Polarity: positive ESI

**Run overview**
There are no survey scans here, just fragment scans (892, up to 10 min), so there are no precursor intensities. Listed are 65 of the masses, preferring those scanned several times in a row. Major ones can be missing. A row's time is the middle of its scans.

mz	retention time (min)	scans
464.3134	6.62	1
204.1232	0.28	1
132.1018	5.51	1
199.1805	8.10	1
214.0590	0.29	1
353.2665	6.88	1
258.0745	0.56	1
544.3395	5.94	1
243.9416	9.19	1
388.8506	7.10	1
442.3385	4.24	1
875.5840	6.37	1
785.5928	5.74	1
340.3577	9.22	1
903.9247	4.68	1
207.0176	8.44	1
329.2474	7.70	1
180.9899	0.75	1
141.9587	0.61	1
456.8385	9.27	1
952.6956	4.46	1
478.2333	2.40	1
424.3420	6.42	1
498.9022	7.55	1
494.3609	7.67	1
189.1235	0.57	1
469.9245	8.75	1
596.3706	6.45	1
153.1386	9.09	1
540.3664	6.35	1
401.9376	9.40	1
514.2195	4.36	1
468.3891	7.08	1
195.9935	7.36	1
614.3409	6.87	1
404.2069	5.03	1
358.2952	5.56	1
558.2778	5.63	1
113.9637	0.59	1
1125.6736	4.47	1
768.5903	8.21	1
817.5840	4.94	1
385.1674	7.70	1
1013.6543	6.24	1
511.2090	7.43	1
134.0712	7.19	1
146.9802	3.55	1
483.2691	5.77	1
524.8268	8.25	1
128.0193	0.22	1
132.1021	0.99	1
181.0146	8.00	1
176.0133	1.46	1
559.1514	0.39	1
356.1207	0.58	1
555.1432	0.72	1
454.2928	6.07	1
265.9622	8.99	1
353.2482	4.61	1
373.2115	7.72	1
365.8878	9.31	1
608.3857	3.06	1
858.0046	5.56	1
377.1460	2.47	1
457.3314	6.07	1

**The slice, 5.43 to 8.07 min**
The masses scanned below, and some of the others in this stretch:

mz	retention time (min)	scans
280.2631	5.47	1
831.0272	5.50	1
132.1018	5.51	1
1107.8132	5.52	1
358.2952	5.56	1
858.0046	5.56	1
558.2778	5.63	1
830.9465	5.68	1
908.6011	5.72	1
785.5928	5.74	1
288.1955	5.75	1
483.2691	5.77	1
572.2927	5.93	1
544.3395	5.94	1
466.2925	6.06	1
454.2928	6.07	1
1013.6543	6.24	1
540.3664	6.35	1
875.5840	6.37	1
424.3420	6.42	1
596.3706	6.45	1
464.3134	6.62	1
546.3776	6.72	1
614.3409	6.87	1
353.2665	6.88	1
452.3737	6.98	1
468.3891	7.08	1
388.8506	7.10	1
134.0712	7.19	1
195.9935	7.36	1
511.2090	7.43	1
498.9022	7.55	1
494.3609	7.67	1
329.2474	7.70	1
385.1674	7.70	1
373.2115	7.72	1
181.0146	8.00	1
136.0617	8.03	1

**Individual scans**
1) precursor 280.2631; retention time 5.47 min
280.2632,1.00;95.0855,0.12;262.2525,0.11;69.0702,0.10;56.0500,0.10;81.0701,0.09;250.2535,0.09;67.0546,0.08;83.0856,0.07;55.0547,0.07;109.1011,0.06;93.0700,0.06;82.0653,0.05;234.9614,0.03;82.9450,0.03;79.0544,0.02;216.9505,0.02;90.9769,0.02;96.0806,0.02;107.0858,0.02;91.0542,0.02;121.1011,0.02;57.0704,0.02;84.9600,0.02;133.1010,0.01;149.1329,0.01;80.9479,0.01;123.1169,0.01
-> Ion formula C18H34NO+; adduct and structure open.
Peaks:
- m/z 280.2632 C18H34NO+ precursor
- m/z 262.2525 C18H32N+
- m/z 250.2535 C17H32N+
- m/z 149.1329 C11H17+
- m/z 133.1010 C10H13+
- m/z 123.1169 C9H15+
- m/z 121.1011 C9H13+
- m/z 109.1011 C8H13+
- m/z 107.0858 C8H11+
- m/z 96.0806 C6H10N+
- m/z 95.0855 C7H11+
- m/z 93.0700 C7H9+
- m/z 91.0542 C7H7+
- m/z 83.0856 C6H11+
- m/z 82.0653 C5H8N+
- m/z 81.0701 C6H9+
- m/z 79.0544 C6H7+
- m/z 69.0702 C5H9+
- m/z 67.0546 C5H7+
- m/z 57.0704 C4H9+
- m/z 56.0500 C3H6N+
- m/z 55.0547 C4H7+

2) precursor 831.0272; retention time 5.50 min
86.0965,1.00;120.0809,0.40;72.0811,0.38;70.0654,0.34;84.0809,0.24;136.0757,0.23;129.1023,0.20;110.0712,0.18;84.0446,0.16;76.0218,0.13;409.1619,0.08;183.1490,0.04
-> Low-mass fragments fit 136.0757 C8H10NO+, 129.1023 C6H13N2O+, 120.0809 C8H10N+, 110.0712 C5H8N3+, 86.0965 C5H12N+, 84.0809 C5H10N+, 84.0446 C4H6NO+, 72.0811 C4H10N+, 70.0654 C4H8N+. Commonly read as 136.0757 (tyrosine immonium), 120.0809 (phenylalanine immonium), 110.0712 (histidine immonium), though other structures fit. Formula: undetermined. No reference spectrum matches.

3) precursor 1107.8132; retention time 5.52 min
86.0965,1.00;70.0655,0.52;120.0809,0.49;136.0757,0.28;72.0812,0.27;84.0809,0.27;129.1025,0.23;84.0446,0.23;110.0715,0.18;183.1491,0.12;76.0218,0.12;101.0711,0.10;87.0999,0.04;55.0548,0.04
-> Low-mass fragments fit 136.0757 C8H10NO+, 129.1025 C6H13N2O+, 120.0809 C8H10N+, 110.0715 C5H8N3+, 101.0711 C4H9N2O+, 86.0965 C5H12N+, 84.0809 C5H10N+, 84.0446 C4H6NO+, 72.0812 C4H10N+, 70.0655 C4H8N+. Commonly read as 136.0757 (tyrosine immonium), 120.0809 (phenylalanine immonium), 110.0715 (histidine immonium), though other structures fit. Formula: undetermined. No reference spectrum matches.

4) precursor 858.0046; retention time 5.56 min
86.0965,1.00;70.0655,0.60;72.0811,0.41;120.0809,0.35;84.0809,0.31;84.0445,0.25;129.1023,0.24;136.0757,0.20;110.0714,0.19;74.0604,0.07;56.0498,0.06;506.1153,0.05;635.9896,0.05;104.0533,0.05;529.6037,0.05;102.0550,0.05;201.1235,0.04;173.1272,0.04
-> Low-mass fragments fit 136.0757 C8H10NO+, 129.1023 C6H13N2O+, 120.0809 C8H10N+, 110.0714 C5H8N3+, 86.0965 C5H12N+, 84.0809 C5H10N+, 84.0445 C4H6NO+, 74.0604 C3H8NO+, 72.0811 C4H10N+, 70.0655 C4H8N+, 56.0498 C3H6N+. Commonly read as 136.0757 (tyrosine immonium), 120.0809 (phenylalanine immonium), 110.0714 (histidine immonium), though other structures fit. Formula: undetermined. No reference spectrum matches.

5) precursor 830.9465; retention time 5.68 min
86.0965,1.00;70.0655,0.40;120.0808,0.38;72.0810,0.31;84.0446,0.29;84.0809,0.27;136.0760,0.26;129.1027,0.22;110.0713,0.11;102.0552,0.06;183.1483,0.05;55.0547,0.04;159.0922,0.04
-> Low-mass fragments fit 136.0760 C8H10NO+, 129.1027 C6H13N2O+, 120.0808 C8H10N+, 110.0713 C5H8N3+, 102.0552 C4H8NO2+, 86.0965 C5H12N+, 84.0809 C5H10N+, 84.0446 C4H6NO+, 72.0810 C4H10N+, 70.0655 C4H8N+. Commonly read as 136.0760 (tyrosine immonium), 120.0808 (phenylalanine immonium), 86.0965 (leucine or isoleucine immonium), though other structures fit. Formula: undetermined. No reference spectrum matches.

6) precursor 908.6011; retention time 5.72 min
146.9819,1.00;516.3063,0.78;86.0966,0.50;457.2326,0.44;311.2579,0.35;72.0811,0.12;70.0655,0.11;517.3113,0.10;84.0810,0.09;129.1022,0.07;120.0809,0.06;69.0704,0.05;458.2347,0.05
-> Low-mass fragments fit 129.1022 C6H13N2O+, 120.0809 C8H10N+, 86.0966 C5H12N+, 84.0810 C5H10N+, 72.0811 C4H10N+, 70.0655 C4H8N+, 69.0704 C5H9+. Commonly read as 86.0966 (leucine or isoleucine immonium), though other structures fit. Formula: undetermined. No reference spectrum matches.

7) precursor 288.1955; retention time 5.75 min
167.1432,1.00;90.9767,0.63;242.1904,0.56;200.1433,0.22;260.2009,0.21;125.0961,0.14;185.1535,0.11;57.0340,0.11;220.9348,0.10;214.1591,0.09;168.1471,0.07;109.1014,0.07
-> Ion formula C18H26NO2+; adduct and structure open.
Peaks:
- m/z 260.2009 C17H26NO+
- m/z 242.1904 C17H24N+
- m/z 214.1591 C15H20N+
- m/z 200.1433 C14H18N+
- m/z 185.1535 C11H21O2+
- m/z 167.1432 C11H19O+
- m/z 125.0961 C8H13O+
- m/z 109.1014 C8H13+
- m/z 57.0340 C3H5O+

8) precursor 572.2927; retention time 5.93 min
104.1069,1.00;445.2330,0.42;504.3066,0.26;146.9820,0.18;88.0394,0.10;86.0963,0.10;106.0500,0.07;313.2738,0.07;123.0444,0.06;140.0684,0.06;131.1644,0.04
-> Low-mass fragments fit 123.0444 C7H7O2+, 106.0500 C3H8NO3+, 104.1069 C5H14NO+, 88.0394 C3H6NO2+, 86.0963 C5H12N+. Commonly read as 104.1069 (choline), though other structures fit. Formula: undetermined. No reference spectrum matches.

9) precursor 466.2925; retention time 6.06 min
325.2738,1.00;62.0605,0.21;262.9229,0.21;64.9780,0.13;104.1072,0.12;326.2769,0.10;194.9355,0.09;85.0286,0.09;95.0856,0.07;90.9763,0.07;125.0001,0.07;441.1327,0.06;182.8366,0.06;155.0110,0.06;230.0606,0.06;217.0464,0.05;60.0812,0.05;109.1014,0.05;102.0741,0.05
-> LPE 17:1, C22H44NO7P, [M+H]+; lysophosphatidylethanolamine by its class-specific fragments.
Peaks:
- m/z 325.2738 C20H37O3+
- m/z 217.0464 C5H14O7P+
- m/z 155.0110 C3H8O5P+
- m/z 109.1014 C8H13+
- m/z 95.0856 C7H11+
- m/z 85.0286 C4H5O2+
- m/z 62.0605 C2H8NO+

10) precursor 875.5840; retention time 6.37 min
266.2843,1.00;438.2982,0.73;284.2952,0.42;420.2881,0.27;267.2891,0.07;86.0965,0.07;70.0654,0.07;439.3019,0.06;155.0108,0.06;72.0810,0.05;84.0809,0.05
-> Best ion formula, uncertain: C42H89N2O12P2+.
Peaks:
- m/z 438.2982 C21H45NO6P+
- m/z 420.2881 C21H43NO5P+
- m/z 284.2952 C18H38NO+
- m/z 266.2843 C18H36N+
- m/z 155.0108 C3H8O5P+
- m/z 86.0965 C5H12N+
- m/z 84.0809 C5H10N+
- m/z 72.0810 C4H10N+
- m/z 70.0654 C4H8N+

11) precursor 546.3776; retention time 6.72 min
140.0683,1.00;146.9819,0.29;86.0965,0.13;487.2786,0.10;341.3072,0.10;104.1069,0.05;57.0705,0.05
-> Low-mass fragments fit 104.1069 C5H14NO+, 86.0965 C5H12N+, 57.0705 C4H9+. Formula: undetermined. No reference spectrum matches.

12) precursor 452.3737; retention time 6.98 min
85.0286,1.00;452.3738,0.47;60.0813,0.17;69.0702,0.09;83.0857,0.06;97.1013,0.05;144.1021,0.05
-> Ion formula C27H50NO4+; adduct and structure open.
Peaks:
- m/z 452.3738 C27H50NO4+ precursor
- m/z 144.1021 C7H14NO2+
- m/z 97.1013 C7H13+
- m/z 85.0286 C4H5O2+
- m/z 83.0857 C6H11+
- m/z 69.0702 C5H9+
- m/z 60.0813 C3H10N+

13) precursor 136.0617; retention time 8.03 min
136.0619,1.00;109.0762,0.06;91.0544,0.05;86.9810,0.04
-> Best ion formula, uncertain: C5H6N5+.

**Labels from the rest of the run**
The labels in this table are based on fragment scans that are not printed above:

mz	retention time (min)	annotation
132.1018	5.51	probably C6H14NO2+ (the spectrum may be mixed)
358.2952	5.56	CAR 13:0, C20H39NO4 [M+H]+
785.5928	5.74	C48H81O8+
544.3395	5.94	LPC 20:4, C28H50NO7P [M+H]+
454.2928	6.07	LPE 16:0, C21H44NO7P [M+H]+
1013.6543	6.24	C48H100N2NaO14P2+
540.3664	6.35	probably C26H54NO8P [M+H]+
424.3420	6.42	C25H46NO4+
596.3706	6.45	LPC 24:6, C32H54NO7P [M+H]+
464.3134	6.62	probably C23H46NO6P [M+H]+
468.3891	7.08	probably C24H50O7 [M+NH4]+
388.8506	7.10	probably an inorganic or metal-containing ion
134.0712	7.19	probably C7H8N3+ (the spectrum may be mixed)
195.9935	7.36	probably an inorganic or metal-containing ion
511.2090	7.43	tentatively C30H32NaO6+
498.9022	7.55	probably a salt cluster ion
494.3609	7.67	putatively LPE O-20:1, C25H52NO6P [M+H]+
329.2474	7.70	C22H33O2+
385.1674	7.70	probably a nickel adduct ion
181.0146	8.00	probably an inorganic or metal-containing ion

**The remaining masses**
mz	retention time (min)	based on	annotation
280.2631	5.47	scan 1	C18H34NO+
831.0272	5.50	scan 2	unknown
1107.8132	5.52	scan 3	unknown
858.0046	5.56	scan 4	unknown
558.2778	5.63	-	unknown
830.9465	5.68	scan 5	unknown
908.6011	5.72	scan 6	unknown
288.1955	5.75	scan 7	C18H26NO2+
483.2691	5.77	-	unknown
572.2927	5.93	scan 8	unknown
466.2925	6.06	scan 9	LPE 17:1, C22H44NO7P [M+H]+
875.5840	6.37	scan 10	tentatively C42H89N2O12P2+
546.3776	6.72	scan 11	unknown
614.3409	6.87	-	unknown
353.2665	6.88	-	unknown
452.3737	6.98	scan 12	C27H50NO4+
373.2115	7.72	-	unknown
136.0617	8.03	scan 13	tentatively C5H6N5+